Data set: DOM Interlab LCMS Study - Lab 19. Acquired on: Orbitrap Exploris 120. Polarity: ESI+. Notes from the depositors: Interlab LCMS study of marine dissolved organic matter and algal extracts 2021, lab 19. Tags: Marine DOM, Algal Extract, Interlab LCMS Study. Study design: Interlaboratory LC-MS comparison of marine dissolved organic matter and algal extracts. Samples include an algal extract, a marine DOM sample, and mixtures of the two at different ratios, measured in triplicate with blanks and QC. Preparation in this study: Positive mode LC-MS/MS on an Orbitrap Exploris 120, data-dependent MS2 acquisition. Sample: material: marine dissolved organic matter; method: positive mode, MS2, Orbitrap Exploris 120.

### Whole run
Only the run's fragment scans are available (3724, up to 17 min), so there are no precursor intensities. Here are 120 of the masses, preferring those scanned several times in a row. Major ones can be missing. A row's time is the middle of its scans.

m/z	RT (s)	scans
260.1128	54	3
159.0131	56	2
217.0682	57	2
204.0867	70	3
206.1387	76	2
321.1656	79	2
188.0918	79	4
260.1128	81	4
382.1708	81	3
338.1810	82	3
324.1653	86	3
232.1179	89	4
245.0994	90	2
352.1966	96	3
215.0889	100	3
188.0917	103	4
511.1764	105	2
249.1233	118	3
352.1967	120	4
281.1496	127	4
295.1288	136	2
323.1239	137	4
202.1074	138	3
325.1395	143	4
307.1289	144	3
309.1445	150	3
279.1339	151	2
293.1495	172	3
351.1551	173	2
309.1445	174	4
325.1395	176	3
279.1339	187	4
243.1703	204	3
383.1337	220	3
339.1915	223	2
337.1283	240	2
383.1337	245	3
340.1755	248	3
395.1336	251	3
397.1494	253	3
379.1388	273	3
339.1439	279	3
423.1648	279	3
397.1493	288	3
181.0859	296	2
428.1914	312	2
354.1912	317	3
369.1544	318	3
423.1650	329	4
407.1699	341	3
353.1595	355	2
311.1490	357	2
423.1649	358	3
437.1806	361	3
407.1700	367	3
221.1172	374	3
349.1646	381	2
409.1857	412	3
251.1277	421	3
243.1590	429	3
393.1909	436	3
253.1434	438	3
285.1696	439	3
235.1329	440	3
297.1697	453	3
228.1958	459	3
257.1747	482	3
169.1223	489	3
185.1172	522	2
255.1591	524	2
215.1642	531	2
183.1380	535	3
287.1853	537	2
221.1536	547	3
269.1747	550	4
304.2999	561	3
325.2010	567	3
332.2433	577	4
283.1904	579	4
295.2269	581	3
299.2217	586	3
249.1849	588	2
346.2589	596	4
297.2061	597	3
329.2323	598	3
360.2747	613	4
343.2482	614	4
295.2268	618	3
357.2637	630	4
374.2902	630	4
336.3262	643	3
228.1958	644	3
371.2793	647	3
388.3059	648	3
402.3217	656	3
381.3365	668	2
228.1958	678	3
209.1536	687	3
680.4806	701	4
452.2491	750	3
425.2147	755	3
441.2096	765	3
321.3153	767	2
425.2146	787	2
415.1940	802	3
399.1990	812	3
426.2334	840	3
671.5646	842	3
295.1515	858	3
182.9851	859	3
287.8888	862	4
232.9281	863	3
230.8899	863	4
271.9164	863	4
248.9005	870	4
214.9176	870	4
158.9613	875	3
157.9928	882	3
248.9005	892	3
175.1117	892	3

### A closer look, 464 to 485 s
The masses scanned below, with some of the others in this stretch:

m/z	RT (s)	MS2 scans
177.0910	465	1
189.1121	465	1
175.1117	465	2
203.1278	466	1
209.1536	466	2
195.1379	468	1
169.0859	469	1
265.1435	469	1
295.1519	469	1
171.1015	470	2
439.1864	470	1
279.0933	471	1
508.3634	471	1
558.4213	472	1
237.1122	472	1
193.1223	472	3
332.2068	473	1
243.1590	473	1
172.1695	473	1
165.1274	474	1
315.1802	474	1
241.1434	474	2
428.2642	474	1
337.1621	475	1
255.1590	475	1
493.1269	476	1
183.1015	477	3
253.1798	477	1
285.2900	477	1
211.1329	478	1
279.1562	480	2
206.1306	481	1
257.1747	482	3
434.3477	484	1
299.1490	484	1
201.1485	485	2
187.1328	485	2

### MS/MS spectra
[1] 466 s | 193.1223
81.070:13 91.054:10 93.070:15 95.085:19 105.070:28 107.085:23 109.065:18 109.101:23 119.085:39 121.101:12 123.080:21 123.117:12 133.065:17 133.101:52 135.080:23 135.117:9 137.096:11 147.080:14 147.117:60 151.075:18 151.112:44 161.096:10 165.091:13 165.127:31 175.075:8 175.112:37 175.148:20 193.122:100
Ion formula C12H17O2+; adduct and structure open. Confidence 1.00.
Peak formulas, by exact mass: 193.122 = C12H17O2+ (precursor); 175.112 = C12H15O+ (H2O lost); 165.127 = C11H17O+ (CO lost); 165.091 = C10H13O2+ (C2H4 lost); 161.096 = C11H13O+ (CH4O lost); 151.112 = C10H15O+ (C2H2O lost); 151.075 = C9H11O2+ (C3H6 lost); 147.117 = C11H15+ (CH2O2 lost); 147.080 = C10H11O+ (C2H6O lost); 135.117 = C10H15+ (C2H2O2 lost); 135.080 = C9H11O+ (C3H6O lost); 133.101 = C10H13+ (C2H4O2 lost); 133.065 = C9H9O+ (C3H8O lost); 123.117 = C9H15+ (C3H2O2 lost); 119.085 = C9H11+ (C3H6O2 lost); 109.101 = C8H13+ (C4H4O2 lost); 109.065 = C7H9O+ (C5H8O lost); 107.085 = C8H11+ (C4H6O2 lost); 105.070 = C8H9+ (C4H8O2 lost); 95.085 = C7H11+ (C5H6O2 lost); 93.070 = C7H9+; 91.054 = C7H7+; 81.070 = C6H9+

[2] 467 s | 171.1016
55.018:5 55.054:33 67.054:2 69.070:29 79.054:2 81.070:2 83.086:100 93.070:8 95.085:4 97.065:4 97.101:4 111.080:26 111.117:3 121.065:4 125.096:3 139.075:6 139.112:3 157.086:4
Ion formula C9H15O3+; adduct and structure open. Confidence 1.00.
Peak formulas, by exact mass: 157.086 = C8H13O3+ (CH2 lost); 139.075 = C8H11O2+ (CH4O lost); 111.080 = C7H11O+ (C2H4O2 lost); 97.101 = C7H13+ (C2H2O3 lost); 97.065 = C6H9O+ (C3H6O2 lost); 95.085 = C7H11+ (C2H4O3 lost); 93.070 = C7H9+ (C2H6O3 lost); 83.086 = C6H11+ (C3H4O3 lost); 69.070 = C5H9+; 55.054 = C4H7+; 55.018 = C3H3O+

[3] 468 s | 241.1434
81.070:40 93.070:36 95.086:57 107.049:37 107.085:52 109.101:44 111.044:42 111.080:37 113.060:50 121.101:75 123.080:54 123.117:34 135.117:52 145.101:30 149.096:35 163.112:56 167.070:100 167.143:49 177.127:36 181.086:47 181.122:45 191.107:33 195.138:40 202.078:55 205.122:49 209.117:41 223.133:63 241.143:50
Ion C13H21O4+, likely [M+H]+ of C13H20O4; structure open. Confidence 0.96.
Peak formulas, by exact mass: 241.143 = C13H21O4+ (precursor); 223.133 = C13H19O3+ (H2O lost); 209.117 = C12H17O3+ (CH4O lost); 205.122 = C13H17O2+ (2 H2O lost); 195.138 = C12H19O2+ (CH2O2 lost); 191.107 = C12H15O2+; 181.122 = C11H17O2+ (C2H4O2 lost); 181.086 = C10H13O3+ (C3H8O lost); 177.127 = C12H17O+ (CH2O2 + H2O lost); 167.143 = C11H19O+ (C2H2O3 lost); 167.070 = C9H11O3+ (C4H10O lost); 163.112 = C11H15O+ (C2H6O3 lost); 149.096 = C10H13O+ (C3H8O3 lost); 145.101 = C11H13+; 135.117 = C10H15+; 123.117 = C9H15+; 113.060 = C6H9O2+; 111.080 = C7H11O+; 111.044 = C6H7O2+; 109.101 = C8H13+; 107.085 = C8H11+; 107.049 = C7H7O+; 95.086 = C7H11+; 93.070 = C7H9+; 81.070 = C6H9+

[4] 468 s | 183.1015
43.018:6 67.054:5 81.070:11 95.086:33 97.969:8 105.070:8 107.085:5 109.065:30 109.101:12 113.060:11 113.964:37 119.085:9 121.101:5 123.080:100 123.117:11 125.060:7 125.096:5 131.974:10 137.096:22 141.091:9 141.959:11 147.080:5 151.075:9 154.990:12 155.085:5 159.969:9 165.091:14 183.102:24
Ion formula C10H15O3+; adduct and structure open. Confidence 0.99.
Peak formulas, by exact mass: 183.102 = C10H15O3+ (precursor); 165.091 = C10H13O2+ (H2O lost); 151.075 = C9H11O2+ (CH4O lost); 147.080 = C10H11O+ (2 H2O lost); 141.091 = C8H13O2+ (C2H2O lost); 125.096 = C8H13O+ (C2H2O2 lost); 125.060 = C7H9O2+ (C3H6O lost); 119.085 = C9H11+ (CH2O2 + H2O lost); 113.060 = C6H9O2+ (C4H6O lost); 109.101 = C8H13+ (C2H2O3 lost); 109.065 = C7H9O+ (C3H6O2 lost); 107.085 = C8H11+ (C2H4O3 lost); 105.070 = C8H9+ (C2H6O3 lost); 95.086 = C7H11+ (C3H4O3 lost); 81.070 = C6H9+; 67.054 = C5H7+; 43.018 = C2H3O+

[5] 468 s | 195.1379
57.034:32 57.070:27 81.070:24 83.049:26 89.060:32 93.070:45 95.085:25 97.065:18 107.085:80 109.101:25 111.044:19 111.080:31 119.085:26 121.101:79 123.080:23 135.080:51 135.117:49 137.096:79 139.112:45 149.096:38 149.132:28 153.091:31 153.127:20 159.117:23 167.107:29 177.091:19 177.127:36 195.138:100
Ion formula C12H19O2+; adduct and structure open. Confidence 1.00.
Peak formulas, by exact mass: 195.138 = C12H19O2+ (precursor); 177.127 = C12H17O+ (H2O lost); 167.107 = C10H15O2+ (C2H4 lost); 159.117 = C12H15+ (2 H2O lost); 153.127 = C10H17O+ (C2H2O lost); 153.091 = C9H13O2+ (C3H6 lost); 149.132 = C11H17+ (CH2O2 lost); 149.096 = C10H13O+ (C2H6O lost); 139.112 = C9H15O+ (C3H4O lost); 135.117 = C10H15+ (C2H4O2 lost); 135.080 = C9H11O+ (C3H8O lost); 119.085 = C9H11+ (C3H8O2 lost); 111.080 = C7H11O+ (C5H8O lost); 111.044 = C6H7O2+ (C6H12 lost); 109.101 = C8H13+ (C4H6O2 lost); 107.085 = C8H11+ (C4H8O2 lost); 97.065 = C6H9O+ (C6H10O lost); 95.085 = C7H11+; 93.070 = C7H9+; 83.049 = C5H7O+; 81.070 = C6H9+; 57.070 = C4H9+; 57.034 = C3H5O+

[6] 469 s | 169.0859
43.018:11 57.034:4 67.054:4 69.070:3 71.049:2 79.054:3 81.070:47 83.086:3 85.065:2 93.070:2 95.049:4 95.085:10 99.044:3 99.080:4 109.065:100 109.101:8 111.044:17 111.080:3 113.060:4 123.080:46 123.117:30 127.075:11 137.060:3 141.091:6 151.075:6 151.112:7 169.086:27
Ion formula C9H13O3+; adduct and structure open. Confidence 0.99.
Peak formulas, by exact mass: 169.086 = C9H13O3+ (precursor); 151.075 = C9H11O2+ (H2O lost); 141.091 = C8H13O2+ (CO lost); 127.075 = C7H11O2+ (C2H2O lost); 111.044 = C6H7O2+ (C3H6O lost); 109.065 = C7H9O+ (C2H4O2 lost); 99.080 = C6H11O+ (C3H2O2 lost); 95.085 = C7H11+ (C2H2O3 lost); 81.070 = C6H9+ (C3H4O3 lost); 67.054 = C5H7+; 43.018 = C2H3O+

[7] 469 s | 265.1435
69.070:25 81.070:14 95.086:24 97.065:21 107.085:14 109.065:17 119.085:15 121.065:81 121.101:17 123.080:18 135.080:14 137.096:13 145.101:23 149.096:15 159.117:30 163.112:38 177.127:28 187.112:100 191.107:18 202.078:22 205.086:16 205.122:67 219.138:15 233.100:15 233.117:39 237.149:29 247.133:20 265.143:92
Ion formula C15H21O4+; adduct and structure open. Confidence 1.00.
Peak formulas, by exact mass: 265.143 = C15H21O4+ (precursor); 247.133 = C15H19O3+ (H2O lost); 237.149 = C14H21O3+ (CO lost); 233.117 = C14H17O3+ (CH4O lost); 219.138 = C14H19O2+ (CH2O2 lost); 205.122 = C13H17O2+ (C2H4O2 lost); 205.086 = C12H13O3+ (C3H8O lost); 191.107 = C12H15O2+ (C3H6O2 lost); 187.112 = C13H15O+ (C2H6O3 lost); 177.127 = C12H17O+ (C3H4O3 lost); 163.112 = C11H15O+; 159.117 = C12H15+; 149.096 = C10H13O+; 145.101 = C11H13+; 135.080 = C9H11O+; 121.065 = C8H9O+; 119.085 = C9H11+; 109.065 = C7H9O+; 107.085 = C8H11+; 97.065 = C6H9O+; 95.086 = C7H11+; 81.070 = C6H9+; 69.070 = C5H9+

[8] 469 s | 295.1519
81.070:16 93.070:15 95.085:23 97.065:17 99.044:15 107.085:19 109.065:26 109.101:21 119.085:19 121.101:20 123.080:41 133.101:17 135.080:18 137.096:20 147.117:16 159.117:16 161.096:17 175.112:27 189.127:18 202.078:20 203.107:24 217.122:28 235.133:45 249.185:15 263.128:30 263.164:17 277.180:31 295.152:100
Ion C14H24NaO5+, likely [M+Na]+ of C14H24O5; structure open. This scan alone may not settle the call. Confidence 0.79.
Peak formulas, by exact mass: 295.152 = C14H24NaO5+ (precursor); 235.133 = C14H19O3+; 217.122 = C14H17O2+; 203.107 = C13H15O2+; 189.127 = C13H17O+; 175.112 = C12H15O+; 161.096 = C11H13O+; 159.117 = C12H15+; 147.117 = C11H15+; 135.080 = C9H11O+; 133.101 = C10H13+; 119.085 = C9H11+; 109.101 = C8H13+; 109.065 = C7H9O+; 107.085 = C8H11+; 99.044 = C5H7O2+; 97.065 = C6H9O+; 95.085 = C7H11+; 93.070 = C7H9+; 81.070 = C6H9+

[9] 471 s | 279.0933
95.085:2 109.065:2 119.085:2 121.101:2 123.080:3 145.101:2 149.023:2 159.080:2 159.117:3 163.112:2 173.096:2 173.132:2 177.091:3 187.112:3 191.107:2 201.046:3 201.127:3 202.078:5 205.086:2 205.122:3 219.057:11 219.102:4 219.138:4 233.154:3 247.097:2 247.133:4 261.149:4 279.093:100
Ion formula probably C18H16OP+. The call may need more than this one scan.

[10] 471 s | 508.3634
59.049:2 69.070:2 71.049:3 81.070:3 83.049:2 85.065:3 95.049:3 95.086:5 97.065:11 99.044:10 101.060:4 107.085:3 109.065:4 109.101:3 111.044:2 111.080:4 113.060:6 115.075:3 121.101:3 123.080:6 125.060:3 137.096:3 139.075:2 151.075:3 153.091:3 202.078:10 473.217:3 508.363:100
Ion formula probably C29H50NO6+. Confidence 0.65.
Peak formulas, by exact mass: 508.363 = C29H50NO6+ (precursor); 153.091 = C9H13O2+; 151.075 = C9H11O2+; 139.075 = C8H11O2+; 125.060 = C7H9O2+; 115.075 = C6H11O2+; 113.060 = C6H9O2+; 111.080 = C7H11O+; 111.044 = C6H7O2+; 109.101 = C8H13+; 109.065 = C7H9O+; 107.085 = C8H11+; 101.060 = C5H9O2+; 99.044 = C5H7O2+; 97.065 = C6H9O+; 95.086 = C7H11+; 95.049 = C6H7O+; 85.065 = C5H9O+; 83.049 = C5H7O+; 81.070 = C6H9+; 71.049 = C4H7O+; 69.070 = C5H9+; 59.049 = C3H7O+

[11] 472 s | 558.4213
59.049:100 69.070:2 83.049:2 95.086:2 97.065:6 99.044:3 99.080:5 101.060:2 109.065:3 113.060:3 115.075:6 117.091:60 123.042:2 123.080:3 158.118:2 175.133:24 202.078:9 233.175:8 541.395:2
[M+NH4]+ of C27H56O10, probably PPG (9), CC(O)COC(C)COC(C)COC(C)COC(C)COC(C)COC(C)COC(C)COC(C)CO. Confidence 0.88. Class: Organooxygen compounds.
Candidates for C27H56O10 [M+NH4]+, with the chance of each: PPG (9), CC(O)COC(C)COC(C)COC(C)COC(C)COC(C)COC(C)COC(C)COC(C)CO: 88%; not listed: 12%
Peak formulas, by exact mass: 233.175 = C12H25O4+; 175.133 = C9H19O3+; 117.091 = C6H13O2+; 115.075 = C6H11O2+; 99.080 = C6H11O+; 97.065 = C6H9O+; 59.049 = C3H7O+

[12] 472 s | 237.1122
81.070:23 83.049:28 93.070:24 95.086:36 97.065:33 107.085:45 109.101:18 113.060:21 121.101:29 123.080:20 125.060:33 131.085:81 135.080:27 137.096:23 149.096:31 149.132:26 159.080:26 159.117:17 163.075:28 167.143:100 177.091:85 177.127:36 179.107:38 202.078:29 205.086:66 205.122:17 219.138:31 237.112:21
Ion formula C13H17O4+; adduct and structure open. Confidence 0.98.
Peak formulas, by exact mass: 237.112 = C13H17O4+ (precursor); 205.086 = C12H13O3+ (CH4O lost); 179.107 = C11H15O2+ (C2H2O2 lost); 177.091 = C11H13O2+ (C2H4O2 lost); 163.075 = C10H11O2+ (C3H6O2 lost); 159.117 = C12H15+ (CH2O4 lost); 159.080 = C11H11O+ (C2H6O3 lost); 149.132 = C11H17+ (C2O4 lost); 149.096 = C10H13O+ (C3H4O3 lost); 135.080 = C9H11O+; 131.085 = C10H11+; 125.060 = C7H9O2+; 113.060 = C6H9O2+; 109.101 = C8H13+; 107.085 = C8H11+; 97.065 = C6H9O+; 95.086 = C7H11+; 93.070 = C7H9+; 83.049 = C5H7O+; 81.070 = C6H9+

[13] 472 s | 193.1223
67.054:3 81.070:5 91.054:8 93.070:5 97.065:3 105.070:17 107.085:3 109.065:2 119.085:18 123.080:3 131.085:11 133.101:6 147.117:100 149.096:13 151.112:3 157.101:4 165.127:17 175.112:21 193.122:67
Ion formula C12H17O2+; adduct and structure open. Confidence 1.00.
Peak formulas, by exact mass: 193.122 = C12H17O2+ (precursor); 175.112 = C12H15O+ (H2O lost); 165.127 = C11H17O+ (CO lost); 157.101 = C12H13+ (2 H2O lost); 149.096 = C10H13O+ (C2H4O lost); 147.117 = C11H15+ (CH2O2 lost); 133.101 = C10H13+ (C2H4O2 lost); 131.085 = C10H11+ (C2H6O2 lost); 119.085 = C9H11+ (C3H6O2 lost); 105.070 = C8H9+ (C4H8O2 lost); 93.070 = C7H9+; 91.054 = C7H7+; 81.070 = C6H9+

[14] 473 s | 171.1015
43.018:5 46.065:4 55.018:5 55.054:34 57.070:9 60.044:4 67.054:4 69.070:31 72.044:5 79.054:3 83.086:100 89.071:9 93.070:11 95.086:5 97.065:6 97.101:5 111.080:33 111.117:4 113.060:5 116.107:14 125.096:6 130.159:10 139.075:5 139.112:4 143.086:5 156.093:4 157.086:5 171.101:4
Ion formula C9H15O3+; adduct and structure open. Confidence 1.00.
Peak formulas, by exact mass: 171.101 = C9H15O3+ (precursor); 157.086 = C8H13O3+ (CH2 lost); 139.075 = C8H11O2+ (CH4O lost); 125.096 = C8H13O+ (CH2O2 lost); 113.060 = C6H9O2+ (C3H6O lost); 111.080 = C7H11O+ (C2H4O2 lost); 97.101 = C7H13+ (C2H2O3 lost); 97.065 = C6H9O+ (C3H6O2 lost); 95.086 = C7H11+ (C2H4O3 lost); 93.070 = C7H9+ (C2H6O3 lost); 83.086 = C6H11+ (C3H4O3 lost); 69.070 = C5H9+; 57.070 = C4H9+; 55.054 = C4H7+; 55.018 = C3H3O+; 43.018 = C2H3O+

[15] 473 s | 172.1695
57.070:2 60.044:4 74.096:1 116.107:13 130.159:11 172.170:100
[M+H]+ of C10H21NO, probably N,N-Dibutylacetamide, CCCCN(CCCC)C(C)=O. Confidence 0.71.
Candidates for C10H21NO [M+H]+, with the chance of each: N,N-Dibutylacetamide, CCCCN(CCCC)C(C)=O: 71%; not listed: 29%
Peak formulas, by exact mass: 172.170 = C10H22NO+ (precursor); 130.159 = C8H20N+ (C2H2O lost); 116.107 = C6H14NO+ (C4H8 lost); 74.096 = C4H12N+ (C6H10O lost); 60.044 = C2H6NO+; 57.070 = C4H9+

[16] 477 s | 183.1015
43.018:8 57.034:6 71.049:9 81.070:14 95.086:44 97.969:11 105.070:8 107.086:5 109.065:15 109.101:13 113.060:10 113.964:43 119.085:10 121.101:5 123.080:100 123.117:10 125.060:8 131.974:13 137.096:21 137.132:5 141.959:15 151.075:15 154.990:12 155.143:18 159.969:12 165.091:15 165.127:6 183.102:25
Ion C10H15O3+, likely [M+H]+ of C10H14O3; structure open. Confidence 0.84.
Peak formulas, by exact mass: 183.102 = C10H15O3+ (precursor); 165.091 = C10H13O2+ (H2O lost); 151.075 = C9H11O2+ (CH4O lost); 125.060 = C7H9O2+ (C3H6O lost); 119.085 = C9H11+ (CH2O2 + H2O lost); 113.060 = C6H9O2+ (C4H6O lost); 109.101 = C8H13+ (C2H2O3 lost); 109.065 = C7H9O+ (C3H6O2 lost); 107.086 = C8H11+ (C2H4O3 lost); 105.070 = C8H9+ (C2H6O3 lost); 95.086 = C7H11+ (C3H4O3 lost); 81.070 = C6H9+; 71.049 = C4H7O+; 57.034 = C3H5O+; 43.018 = C2H3O+

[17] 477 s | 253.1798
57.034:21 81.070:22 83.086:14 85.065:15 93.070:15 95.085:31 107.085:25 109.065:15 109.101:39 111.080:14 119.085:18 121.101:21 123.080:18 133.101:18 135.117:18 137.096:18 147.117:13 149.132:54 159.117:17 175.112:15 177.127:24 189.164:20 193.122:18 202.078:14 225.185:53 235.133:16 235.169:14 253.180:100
Ion formula C15H25O3+; adduct and structure open. Confidence 1.00.
Peak formulas, by exact mass: 253.180 = C15H25O3+ (precursor); 235.169 = C15H23O2+ (H2O lost); 225.185 = C14H25O2+ (CO lost); 193.122 = C12H17O2+ (C3H8O lost); 189.164 = C14H21+ (CH2O2 + H2O lost); 177.127 = C12H17O+ (C3H8O2 lost); 175.112 = C12H15O+; 159.117 = C12H15+; 149.132 = C11H17+; 147.117 = C11H15+; 135.117 = C10H15+; 133.101 = C10H13+; 119.085 = C9H11+; 111.080 = C7H11O+; 109.101 = C8H13+; 109.065 = C7H9O+; 107.085 = C8H11+; 95.085 = C7H11+; 93.070 = C7H9+; 85.065 = C5H9O+; 83.086 = C6H11+; 81.070 = C6H9+; 57.034 = C3H5O+

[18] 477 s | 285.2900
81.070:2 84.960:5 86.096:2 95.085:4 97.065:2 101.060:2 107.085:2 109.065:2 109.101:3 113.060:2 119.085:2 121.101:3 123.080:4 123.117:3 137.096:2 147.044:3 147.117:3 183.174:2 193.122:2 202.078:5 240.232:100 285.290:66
[M+H]+ of C17H36N2O; probably N-[3-(Dimethylamino)propyl]dodecanamide, CCCCCCCCCCCC(=O)NCCCN(C)C or a near isomer. Confidence 0.73.
Peak formulas, by exact mass: 285.290 = C17H37N2O+ (precursor); 240.232 = C15H30NO+ (C2H7N lost); 95.085 = C7H11+

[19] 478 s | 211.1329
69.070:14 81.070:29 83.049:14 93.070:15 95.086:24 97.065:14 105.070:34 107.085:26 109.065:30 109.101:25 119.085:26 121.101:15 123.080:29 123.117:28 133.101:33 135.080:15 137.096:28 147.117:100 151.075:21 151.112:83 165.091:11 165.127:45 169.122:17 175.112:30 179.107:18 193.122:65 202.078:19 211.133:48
Ion C12H19O3+, likely [M+H]+ of C12H18O3; structure open. Confidence 0.84.
Peak formulas, by exact mass: 211.133 = C12H19O3+ (precursor); 193.122 = C12H17O2+ (H2O lost); 179.107 = C11H15O2+ (CH4O lost); 175.112 = C12H15O+ (2 H2O lost); 169.122 = C10H17O2+ (C2H2O lost); 165.127 = C11H17O+ (CH2O2 lost); 165.091 = C10H13O2+ (C2H6O lost); 151.112 = C10H15O+ (C2H4O2 lost); 151.075 = C9H11O2+ (C3H8O lost); 147.117 = C11H15+ (CH2O2 + H2O lost); 135.080 = C9H11O+ (C3H8O2 lost); 133.101 = C10H13+ (C2H6O3 lost); 123.117 = C9H15+ (C3H4O3 lost); 119.085 = C9H11+ (C3H8O3 lost); 109.101 = C8H13+; 109.065 = C7H9O+; 107.085 = C8H11+; 105.070 = C8H9+; 97.065 = C6H9O+; 95.086 = C7H11+; 93.070 = C7H9+; 83.049 = C5H7O+; 81.070 = C6H9+; 69.070 = C5H9+

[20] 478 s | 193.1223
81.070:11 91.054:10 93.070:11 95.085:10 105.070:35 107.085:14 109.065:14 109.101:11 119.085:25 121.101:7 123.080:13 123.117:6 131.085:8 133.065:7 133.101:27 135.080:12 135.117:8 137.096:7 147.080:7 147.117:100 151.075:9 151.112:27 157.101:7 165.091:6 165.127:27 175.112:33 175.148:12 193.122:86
Ion formula C12H17O2+; adduct and structure open. Confidence 1.00.
Peak formulas, by exact mass: 193.122 = C12H17O2+ (precursor); 175.112 = C12H15O+ (H2O lost); 165.127 = C11H17O+ (CO lost); 165.091 = C10H13O2+ (C2H4 lost); 157.101 = C12H13+ (2 H2O lost); 151.112 = C10H15O+ (C2H2O lost); 151.075 = C9H11O2+ (C3H6 lost); 147.117 = C11H15+ (CH2O2 lost); 147.080 = C10H11O+ (C2H6O lost); 135.117 = C10H15+ (C2H2O2 lost); 135.080 = C9H11O+ (C3H6O lost); 133.101 = C10H13+ (C2H4O2 lost); 133.065 = C9H9O+ (C3H8O lost); 131.085 = C10H11+ (C2H6O2 lost); 123.117 = C9H15+ (C3H2O2 lost); 119.085 = C9H11+ (C3H6O2 lost); 109.101 = C8H13+ (C4H4O2 lost); 109.065 = C7H9O+ (C5H8O lost); 107.085 = C8H11+ (C4H6O2 lost); 105.070 = C8H9+ (C4H8O2 lost); 95.085 = C7H11+ (C5H6O2 lost); 93.070 = C7H9+; 91.054 = C7H7+; 81.070 = C6H9+

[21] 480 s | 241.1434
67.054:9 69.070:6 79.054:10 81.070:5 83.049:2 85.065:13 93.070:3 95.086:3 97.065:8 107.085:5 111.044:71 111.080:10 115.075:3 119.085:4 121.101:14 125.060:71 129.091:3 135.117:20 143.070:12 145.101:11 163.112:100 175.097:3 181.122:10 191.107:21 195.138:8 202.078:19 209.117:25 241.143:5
Ion formula C13H21O4+; adduct and structure open. Confidence 0.99.
Peak formulas, by exact mass: 241.143 = C13H21O4+ (precursor); 209.117 = C12H17O3+ (CH4O lost); 195.138 = C12H19O2+ (CH2O2 lost); 191.107 = C12H15O2+; 181.122 = C11H17O2+ (C2H4O2 lost); 163.112 = C11H15O+ (C2H6O3 lost); 145.101 = C11H13+; 143.070 = C7H11O3+ (C6H10O lost); 135.117 = C10H15+; 125.060 = C7H9O2+; 111.080 = C7H11O+; 111.044 = C6H7O2+; 107.085 = C8H11+; 97.065 = C6H9O+; 85.065 = C5H9O+; 81.070 = C6H9+; 79.054 = C6H7+; 69.070 = C5H9+; 67.054 = C5H7+

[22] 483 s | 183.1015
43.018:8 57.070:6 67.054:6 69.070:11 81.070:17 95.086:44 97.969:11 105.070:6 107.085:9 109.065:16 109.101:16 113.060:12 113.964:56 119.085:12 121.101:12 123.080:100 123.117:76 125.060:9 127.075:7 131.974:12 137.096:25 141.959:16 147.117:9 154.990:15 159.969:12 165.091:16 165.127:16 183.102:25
Ion C10H15O3+, likely [M+H]+ of C10H14O3; structure open. Confidence 0.85.
Peak formulas, by exact mass: 183.102 = C10H15O3+ (precursor); 165.091 = C10H13O2+ (H2O lost); 127.075 = C7H11O2+ (C3H4O lost); 125.060 = C7H9O2+ (C3H6O lost); 119.085 = C9H11+ (CH2O2 + H2O lost); 113.060 = C6H9O2+ (C4H6O lost); 109.101 = C8H13+ (C2H2O3 lost); 109.065 = C7H9O+ (C3H6O2 lost); 107.085 = C8H11+ (C2H4O3 lost); 105.070 = C8H9+ (C2H6O3 lost); 95.086 = C7H11+ (C3H4O3 lost); 81.070 = C6H9+; 69.070 = C5H9+; 67.054 = C5H7+; 57.070 = C4H9+; 43.018 = C2H3O+

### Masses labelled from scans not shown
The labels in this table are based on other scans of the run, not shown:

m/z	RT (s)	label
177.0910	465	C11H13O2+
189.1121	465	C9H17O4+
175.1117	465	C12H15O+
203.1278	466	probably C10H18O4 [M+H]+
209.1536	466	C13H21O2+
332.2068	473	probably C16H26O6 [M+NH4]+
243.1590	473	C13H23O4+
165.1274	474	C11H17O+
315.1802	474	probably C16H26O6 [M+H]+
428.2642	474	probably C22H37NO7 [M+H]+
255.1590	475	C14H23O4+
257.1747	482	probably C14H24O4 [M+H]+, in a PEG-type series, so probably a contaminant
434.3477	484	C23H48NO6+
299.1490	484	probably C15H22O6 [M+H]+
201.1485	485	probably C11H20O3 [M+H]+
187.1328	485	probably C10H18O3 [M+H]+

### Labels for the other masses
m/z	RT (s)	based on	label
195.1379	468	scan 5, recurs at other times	C12H19O2+ (perhaps background, or a peak's tail)
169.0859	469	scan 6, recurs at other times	C9H13O3+ (perhaps background, or a peak's tail)
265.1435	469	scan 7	C15H21O4+
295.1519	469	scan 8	probably C14H24O5 [M+Na]+
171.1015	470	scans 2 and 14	C9H15O3+
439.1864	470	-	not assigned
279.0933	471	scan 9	tentatively C18H16OP+
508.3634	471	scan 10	tentatively C29H50NO6+
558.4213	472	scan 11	likely PPG (9), C27H56O10 [M+NH4]+, usually a lab contaminant
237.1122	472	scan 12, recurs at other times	C13H17O4+ (perhaps background, or a peak's tail)
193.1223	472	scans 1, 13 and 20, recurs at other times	C12H17O2+ (perhaps background, or a peak's tail)
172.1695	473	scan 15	likely N,N-Dibutylacetamide, C10H21NO [M+H]+, usually a lab contaminant
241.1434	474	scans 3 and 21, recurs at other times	probably C13H20O4 [M+H]+ (perhaps background, or a peak's tail)
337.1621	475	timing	probably [M+Na]+ of the molecule that gives 315.1802 (C16H26O6)
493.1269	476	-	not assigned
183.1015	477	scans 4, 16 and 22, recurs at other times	probably C10H14O3 [M+H]+ (perhaps background, or a peak's tail)
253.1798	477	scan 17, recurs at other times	C15H25O3+ (perhaps background, or a peak's tail)
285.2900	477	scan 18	likely N-[3-(Dimethylamino)propyl]dodecanamide or an isomer, C17H36N2O [M+H]+, usually a lab contaminant
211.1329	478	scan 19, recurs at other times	probably C12H18O3 [M+H]+ (perhaps background, or a peak's tail)
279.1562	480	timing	probably [M+Na]+ of the molecule that gives 257.1747 (C14H24O4), in a PEG-type series, so probably a contaminant
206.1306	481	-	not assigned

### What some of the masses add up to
- At 474 s, 2 masses probably come from one molecule, C16H26O6: 315.1802 [M+H]+ and 337.1621 [M+Na]+.
- At 482 s, 2 masses probably come from one molecule, C14H24O4, in a PEG-type series, so probably a contaminant: 257.1747 [M+H]+ and 279.1562 [M+Na]+.